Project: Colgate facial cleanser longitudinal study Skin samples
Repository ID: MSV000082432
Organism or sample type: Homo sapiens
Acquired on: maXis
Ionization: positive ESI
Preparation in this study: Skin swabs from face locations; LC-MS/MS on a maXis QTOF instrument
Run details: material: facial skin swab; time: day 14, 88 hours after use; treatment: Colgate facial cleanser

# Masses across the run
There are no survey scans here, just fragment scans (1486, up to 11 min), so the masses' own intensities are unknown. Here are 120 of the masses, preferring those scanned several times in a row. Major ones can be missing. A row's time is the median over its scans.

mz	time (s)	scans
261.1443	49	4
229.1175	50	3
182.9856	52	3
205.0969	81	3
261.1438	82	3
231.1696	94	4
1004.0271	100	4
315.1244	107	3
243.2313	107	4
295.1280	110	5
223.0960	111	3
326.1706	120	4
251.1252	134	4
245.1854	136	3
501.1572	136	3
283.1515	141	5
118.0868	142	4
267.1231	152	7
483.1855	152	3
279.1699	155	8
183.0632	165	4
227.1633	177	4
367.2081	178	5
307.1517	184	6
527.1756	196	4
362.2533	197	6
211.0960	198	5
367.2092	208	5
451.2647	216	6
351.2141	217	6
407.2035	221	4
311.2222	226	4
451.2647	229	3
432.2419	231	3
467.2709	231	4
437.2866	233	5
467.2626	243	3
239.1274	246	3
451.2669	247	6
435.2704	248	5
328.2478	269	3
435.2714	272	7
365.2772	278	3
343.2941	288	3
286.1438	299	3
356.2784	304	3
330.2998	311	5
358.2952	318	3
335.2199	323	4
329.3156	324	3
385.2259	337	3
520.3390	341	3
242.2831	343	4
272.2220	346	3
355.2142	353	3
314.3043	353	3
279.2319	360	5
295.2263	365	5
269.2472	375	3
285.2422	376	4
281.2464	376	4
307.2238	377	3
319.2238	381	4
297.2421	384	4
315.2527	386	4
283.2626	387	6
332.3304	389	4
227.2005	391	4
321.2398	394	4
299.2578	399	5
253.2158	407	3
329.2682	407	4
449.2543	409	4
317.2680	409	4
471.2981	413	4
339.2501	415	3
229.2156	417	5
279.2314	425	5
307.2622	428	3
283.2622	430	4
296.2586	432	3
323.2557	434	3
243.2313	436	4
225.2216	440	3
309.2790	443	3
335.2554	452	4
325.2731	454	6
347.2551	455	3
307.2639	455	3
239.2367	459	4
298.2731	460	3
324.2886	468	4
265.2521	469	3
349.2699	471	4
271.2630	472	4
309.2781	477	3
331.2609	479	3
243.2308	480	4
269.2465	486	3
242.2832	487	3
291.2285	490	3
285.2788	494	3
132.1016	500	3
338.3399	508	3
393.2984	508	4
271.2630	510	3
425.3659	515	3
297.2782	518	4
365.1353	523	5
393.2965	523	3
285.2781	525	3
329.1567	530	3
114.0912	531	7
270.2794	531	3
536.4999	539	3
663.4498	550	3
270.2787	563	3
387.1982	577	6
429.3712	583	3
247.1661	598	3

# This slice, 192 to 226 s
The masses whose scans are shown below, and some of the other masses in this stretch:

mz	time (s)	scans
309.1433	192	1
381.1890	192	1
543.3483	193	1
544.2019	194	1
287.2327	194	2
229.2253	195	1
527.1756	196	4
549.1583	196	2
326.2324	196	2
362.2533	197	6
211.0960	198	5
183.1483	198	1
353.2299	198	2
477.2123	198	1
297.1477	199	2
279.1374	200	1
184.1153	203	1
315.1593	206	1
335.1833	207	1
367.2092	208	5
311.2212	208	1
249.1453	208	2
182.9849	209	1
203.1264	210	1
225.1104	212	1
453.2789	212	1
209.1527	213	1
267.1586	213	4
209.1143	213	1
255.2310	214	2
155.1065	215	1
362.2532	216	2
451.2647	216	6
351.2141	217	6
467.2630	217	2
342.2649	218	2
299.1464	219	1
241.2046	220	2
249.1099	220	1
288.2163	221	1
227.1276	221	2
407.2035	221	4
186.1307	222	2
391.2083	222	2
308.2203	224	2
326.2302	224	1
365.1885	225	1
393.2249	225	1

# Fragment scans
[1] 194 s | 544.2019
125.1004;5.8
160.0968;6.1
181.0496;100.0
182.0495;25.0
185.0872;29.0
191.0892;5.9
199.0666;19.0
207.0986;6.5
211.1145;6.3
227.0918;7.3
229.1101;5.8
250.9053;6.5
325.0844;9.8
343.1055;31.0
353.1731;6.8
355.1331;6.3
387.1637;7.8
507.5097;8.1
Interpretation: Fragment formulas: 387.1637 C18H27O9+, 227.0918 C11H15O5+, 181.0496 C9H9O4+. C24H34NO13+; most likely C24H30O13 as [M+NH4]+. No structure assigned.

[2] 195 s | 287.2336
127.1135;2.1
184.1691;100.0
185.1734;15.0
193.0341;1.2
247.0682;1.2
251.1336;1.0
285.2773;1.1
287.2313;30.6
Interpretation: Likely carboxymethyl-dimethyl-[3-(octanoylamino)propyl]azanium, CCCCCCCC(=O)NCCC[N+](C)(C)CC(=O)[O-] (C15H30N2O3, [M+H]+). Estimated probability 0.81.
Ranked candidates for C15H30N2O3 [M+H]+:
carboxymethyl-dimethyl-[3-(octanoylamino)propyl]azanium, CCCCCCCC(=O)NCCC[N+](C)(C)CC(=O)[O-] 0.81
something else 0.19

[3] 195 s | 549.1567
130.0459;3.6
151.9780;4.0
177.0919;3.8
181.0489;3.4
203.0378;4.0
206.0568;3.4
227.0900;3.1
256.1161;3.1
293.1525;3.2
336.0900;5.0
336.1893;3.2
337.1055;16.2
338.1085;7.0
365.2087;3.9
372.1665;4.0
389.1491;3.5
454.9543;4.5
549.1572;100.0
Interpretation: Appears at about the same time as scan 1, and together they fit one molecule, C24H30O13, as [M+NH4]+ there and [M+Na]+ here. So this ion is probably C24H30NaO13+.

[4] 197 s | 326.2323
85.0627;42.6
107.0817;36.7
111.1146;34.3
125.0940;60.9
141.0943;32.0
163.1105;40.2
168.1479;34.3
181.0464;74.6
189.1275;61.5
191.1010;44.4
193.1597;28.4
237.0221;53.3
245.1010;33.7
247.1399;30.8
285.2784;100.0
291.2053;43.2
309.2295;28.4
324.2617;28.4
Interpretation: Peaks explained: 193.1597 C13H21O+, 163.1105 C11H15O+. Ion formula probably C18H32NO4+. Some main peaks are unassigned, so the spectrum may be mixed.

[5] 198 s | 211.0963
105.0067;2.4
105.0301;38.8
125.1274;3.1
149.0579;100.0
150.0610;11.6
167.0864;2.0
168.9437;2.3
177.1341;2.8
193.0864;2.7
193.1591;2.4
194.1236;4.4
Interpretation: Ion formula C11H15O4+; adduct and structure open. This scan alone may not settle the call. Some main peaks are unassigned, so the spectrum may be mixed.

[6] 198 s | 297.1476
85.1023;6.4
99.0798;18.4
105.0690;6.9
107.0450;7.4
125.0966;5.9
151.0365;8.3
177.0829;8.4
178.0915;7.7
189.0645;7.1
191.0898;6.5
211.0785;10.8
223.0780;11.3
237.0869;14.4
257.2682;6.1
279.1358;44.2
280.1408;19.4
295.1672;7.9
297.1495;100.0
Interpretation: Mass differences fit H2O to 279.1358. Ion formula probably C19H21O3+.

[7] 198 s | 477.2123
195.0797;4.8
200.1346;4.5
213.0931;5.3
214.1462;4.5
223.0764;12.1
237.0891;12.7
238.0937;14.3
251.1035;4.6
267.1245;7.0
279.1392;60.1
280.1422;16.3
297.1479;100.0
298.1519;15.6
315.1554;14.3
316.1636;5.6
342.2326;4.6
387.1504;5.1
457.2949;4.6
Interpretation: Mass differences fit C6H12O6 to 297.1479. C25H33O9+; most likely C25H32O9 as [M+H]+. No structure assigned. This scan alone may not settle the call. Estimated probability 0.92.

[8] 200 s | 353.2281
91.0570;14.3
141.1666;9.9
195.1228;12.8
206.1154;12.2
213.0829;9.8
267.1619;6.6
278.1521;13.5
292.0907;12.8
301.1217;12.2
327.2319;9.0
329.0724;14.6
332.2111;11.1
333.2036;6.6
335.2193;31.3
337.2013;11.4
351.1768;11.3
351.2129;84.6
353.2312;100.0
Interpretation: Mass differences fit H2O to 335.2193. Formula candidates: C15H33N2O7+, score 0.34.

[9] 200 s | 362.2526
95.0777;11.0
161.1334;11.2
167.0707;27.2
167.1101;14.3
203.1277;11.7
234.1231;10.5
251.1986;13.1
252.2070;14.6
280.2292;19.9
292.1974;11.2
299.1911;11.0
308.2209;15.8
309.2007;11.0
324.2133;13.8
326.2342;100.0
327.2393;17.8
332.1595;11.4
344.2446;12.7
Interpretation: Mass differences fit 3 H2O to 308.2209. Ion formula probably C18H36NO6+. Estimated probability 0.63.
Ranked candidates for C18H35NO6 [M+H]+:
Broussonetine F, O=C(CCCCO)CCCCCCCC(O)C1NC(CO)C(O)C1O 0.10
Broussonetine E, O=C(CCCO)CCCCCCCCC(O)C1NC(CO)C(O)C1O 0.06
something else 0.84

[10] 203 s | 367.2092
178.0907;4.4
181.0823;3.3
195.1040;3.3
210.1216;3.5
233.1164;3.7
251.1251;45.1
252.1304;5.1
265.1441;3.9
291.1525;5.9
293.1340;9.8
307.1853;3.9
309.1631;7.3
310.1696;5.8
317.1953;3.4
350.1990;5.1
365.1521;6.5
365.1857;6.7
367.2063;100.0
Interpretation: Ion formula probably C18H32NaO6+. This scan alone may not settle the call. Estimated probability 0.78.

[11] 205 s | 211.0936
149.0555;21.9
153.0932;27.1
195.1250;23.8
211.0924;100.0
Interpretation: Ion formula probably C9H16NaO4+. This scan alone may not settle the call.

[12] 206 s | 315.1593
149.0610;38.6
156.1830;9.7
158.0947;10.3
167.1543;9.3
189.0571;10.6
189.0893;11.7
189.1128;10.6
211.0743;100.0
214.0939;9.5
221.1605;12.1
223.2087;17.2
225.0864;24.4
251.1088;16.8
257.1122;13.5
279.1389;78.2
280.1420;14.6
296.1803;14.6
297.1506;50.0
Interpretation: Mass differences fit H2O to 297.1506, 2 H2O to 279.1389. Fragments: 279.1389 C19H19O2+, 211.0743 C14H11O2+, 189.1128 C9H17O4+, 189.0893 C12H13O2+. C19H23O4+; most likely C19H22O4 as [M+H]+. No structure assigned.

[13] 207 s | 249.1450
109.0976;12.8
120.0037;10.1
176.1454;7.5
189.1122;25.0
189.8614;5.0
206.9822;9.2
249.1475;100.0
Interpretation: Ion formula probably C13H22NaO3+. This scan alone may not settle the call.

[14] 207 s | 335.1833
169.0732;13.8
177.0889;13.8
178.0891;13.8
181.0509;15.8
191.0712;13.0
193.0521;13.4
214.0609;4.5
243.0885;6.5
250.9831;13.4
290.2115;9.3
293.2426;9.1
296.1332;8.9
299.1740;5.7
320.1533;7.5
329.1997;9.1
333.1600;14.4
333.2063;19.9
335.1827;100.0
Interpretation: Ion formula probably C19H27O5+. This scan alone may not settle the call.

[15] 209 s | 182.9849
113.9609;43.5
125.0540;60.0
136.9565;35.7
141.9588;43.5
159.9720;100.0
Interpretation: Likely inorganic or metal-containing ion. This scan alone may not settle the call. Estimated probability 0.77.

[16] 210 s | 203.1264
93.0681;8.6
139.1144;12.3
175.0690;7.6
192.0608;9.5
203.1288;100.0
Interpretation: Ion formula probably C10H19O4+.

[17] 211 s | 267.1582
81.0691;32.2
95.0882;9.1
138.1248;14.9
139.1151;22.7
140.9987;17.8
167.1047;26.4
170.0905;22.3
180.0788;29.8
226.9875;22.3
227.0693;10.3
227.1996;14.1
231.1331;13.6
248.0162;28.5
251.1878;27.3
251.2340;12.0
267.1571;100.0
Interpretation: Ion formula probably C15H23O4+. This scan alone may not settle the call.

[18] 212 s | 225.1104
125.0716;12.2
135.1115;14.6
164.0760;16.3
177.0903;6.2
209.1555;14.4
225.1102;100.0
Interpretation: Ion formula probably C10H18NaO4+. This scan alone may not settle the call.

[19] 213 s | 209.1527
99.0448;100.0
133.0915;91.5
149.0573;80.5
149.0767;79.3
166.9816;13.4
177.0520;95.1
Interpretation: Ion formula probably C13H21O2+. This scan alone may not settle the call.

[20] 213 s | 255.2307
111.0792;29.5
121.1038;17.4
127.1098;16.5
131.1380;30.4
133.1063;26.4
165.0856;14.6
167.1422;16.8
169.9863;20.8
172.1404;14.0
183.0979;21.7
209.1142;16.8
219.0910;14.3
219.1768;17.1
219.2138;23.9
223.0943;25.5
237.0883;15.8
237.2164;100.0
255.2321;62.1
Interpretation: Assigned product ions: 167.1422 C11H19O+, 111.0792 C7H11O+. C16H31O2+; most likely C16H30O2 as [M+H]+. No structure assigned.

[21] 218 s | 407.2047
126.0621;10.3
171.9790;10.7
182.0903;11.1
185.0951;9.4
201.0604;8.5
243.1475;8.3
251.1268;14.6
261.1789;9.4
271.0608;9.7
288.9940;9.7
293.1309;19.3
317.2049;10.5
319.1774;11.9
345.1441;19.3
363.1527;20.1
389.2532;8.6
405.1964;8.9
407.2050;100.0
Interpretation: Ion formula probably C22H31O7+. This scan alone may not settle the call.

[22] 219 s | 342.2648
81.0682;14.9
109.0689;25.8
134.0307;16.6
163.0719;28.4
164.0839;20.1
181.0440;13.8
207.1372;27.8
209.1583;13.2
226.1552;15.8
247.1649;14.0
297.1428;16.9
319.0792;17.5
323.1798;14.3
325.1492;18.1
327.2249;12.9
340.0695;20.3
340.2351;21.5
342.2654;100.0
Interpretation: Ion formula probably C19H36NO4+. This spectrum alone may not be enough to confirm it. Some main peaks are unassigned, so the spectrum may be mixed.

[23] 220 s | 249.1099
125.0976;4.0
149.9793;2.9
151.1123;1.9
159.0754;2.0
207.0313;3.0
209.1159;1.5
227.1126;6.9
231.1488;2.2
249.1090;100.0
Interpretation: Ion formula probably C12H18NaO4+. This scan alone may not settle the call.

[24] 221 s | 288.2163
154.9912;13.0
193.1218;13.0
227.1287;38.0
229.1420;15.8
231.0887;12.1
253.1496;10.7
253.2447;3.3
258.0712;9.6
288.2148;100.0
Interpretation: Mass differences fit C3H9N to 229.1420. Ion formula probably C15H30NO4+. This scan alone may not settle the call.

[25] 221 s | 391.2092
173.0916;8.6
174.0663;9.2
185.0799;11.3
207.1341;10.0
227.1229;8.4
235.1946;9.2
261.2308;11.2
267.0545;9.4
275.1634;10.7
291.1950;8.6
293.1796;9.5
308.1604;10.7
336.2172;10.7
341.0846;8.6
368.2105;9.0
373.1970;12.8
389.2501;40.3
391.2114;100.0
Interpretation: Mass differences fit H2O to 373.1970. Fragment formulas: 373.1970 C20H30NaO5+, 207.1341 C11H20NaO2+, 185.0799 C9H13O4+. Ion formula probably C20H32NaO6+.

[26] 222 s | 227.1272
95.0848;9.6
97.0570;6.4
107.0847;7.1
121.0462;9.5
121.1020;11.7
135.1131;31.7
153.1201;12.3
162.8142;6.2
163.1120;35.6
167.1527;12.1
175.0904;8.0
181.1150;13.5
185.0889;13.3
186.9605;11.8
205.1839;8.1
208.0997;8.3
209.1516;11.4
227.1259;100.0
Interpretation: Mass differences fit CH2O2 + H2O to 163.1120, C5H8O4 to 95.0848. C12H19O4+; most likely C12H18O4 as [M+H]+. No structure assigned.

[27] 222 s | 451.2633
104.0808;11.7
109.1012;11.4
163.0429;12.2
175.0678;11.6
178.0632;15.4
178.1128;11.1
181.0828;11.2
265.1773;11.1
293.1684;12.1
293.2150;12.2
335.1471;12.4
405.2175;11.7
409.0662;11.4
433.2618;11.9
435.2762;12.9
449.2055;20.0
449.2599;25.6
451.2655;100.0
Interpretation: Low-mass fragments fit 109.1012 C8H13+, 104.0808 C3H10N3O+.

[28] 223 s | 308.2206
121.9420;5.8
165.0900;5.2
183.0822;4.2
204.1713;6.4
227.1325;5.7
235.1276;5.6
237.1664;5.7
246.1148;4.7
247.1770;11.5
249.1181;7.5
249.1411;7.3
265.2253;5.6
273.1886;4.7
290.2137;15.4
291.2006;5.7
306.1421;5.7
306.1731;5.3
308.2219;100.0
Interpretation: Ion formula probably C18H30NO3+.

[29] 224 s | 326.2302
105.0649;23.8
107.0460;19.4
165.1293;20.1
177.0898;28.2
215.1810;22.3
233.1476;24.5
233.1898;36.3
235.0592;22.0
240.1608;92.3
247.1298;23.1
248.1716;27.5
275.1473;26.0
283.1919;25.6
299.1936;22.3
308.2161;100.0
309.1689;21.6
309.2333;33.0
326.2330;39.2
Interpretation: Ion formula probably C18H32NO4+. This scan alone may not settle the call.

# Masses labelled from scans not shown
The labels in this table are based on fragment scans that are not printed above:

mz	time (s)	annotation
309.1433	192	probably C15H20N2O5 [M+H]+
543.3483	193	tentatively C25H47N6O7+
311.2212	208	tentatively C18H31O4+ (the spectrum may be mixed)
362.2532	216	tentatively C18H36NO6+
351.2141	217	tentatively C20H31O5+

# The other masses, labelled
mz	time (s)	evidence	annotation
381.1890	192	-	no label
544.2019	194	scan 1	probably C24H30O13 [M+NH4]+
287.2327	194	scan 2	likely carboxymethyl-dimethyl-[3-(octanoylamino)propyl]azanium, C15H30N2O3 [M+H]+, usually a lab contaminant
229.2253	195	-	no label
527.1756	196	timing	probably [M+H]+ of the molecule that gives 544.2019 (C24H30O13)
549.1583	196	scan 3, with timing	probably [M+Na]+ of the molecule that gives 544.2019 (C24H30O13)
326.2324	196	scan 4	tentatively C18H32NO4+ (the spectrum may be mixed)
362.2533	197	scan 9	tentatively C18H36NO6+
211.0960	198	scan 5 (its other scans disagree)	probably C11H15O4+ (the spectrum may be mixed)
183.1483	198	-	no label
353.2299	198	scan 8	no label
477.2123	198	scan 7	probably C25H32O9 [M+H]+
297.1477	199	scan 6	tentatively C19H21O3+
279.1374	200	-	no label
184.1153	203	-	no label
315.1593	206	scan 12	probably C19H22O4 [M+H]+
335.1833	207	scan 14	tentatively C19H27O5+
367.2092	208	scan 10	tentatively C18H32NaO6+
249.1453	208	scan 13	tentatively C13H22NaO3+
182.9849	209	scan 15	probably an inorganic or metal-containing ion
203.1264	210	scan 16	tentatively C10H19O4+
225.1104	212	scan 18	tentatively C10H18NaO4+
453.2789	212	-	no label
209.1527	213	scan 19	tentatively C13H21O2+
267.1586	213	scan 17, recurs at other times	tentatively C15H23O4+ (perhaps background, or a peak's tail)
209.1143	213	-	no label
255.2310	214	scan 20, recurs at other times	probably C16H30O2 [M+H]+ (perhaps background, or a peak's tail)
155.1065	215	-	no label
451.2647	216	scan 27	no label
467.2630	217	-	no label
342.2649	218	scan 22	tentatively C19H36NO4+ (the spectrum may be mixed)
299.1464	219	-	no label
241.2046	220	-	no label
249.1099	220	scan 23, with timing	probably [M+Na]+ of the molecule that gives 227.1276 (C12H18O4)
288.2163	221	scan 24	tentatively C15H30NO4+
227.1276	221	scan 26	probably C12H18O4 [M+H]+
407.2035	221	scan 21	tentatively C22H31O7+
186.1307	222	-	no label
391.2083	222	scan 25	tentatively C20H32NaO6+
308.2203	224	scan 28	tentatively C18H30NO3+
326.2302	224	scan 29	tentatively C18H32NO4+
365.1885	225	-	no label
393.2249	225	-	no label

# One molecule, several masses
- At 194 s, 3 masses probably come from one molecule, C24H30O13: 544.2019 [M+NH4]+, 527.1756 [M+H]+ and 549.1583 [M+Na]+.
- At 221 s, 2 masses probably come from one molecule, C12H18O4: 227.1276 [M+H]+ and 249.1099 [M+Na]+.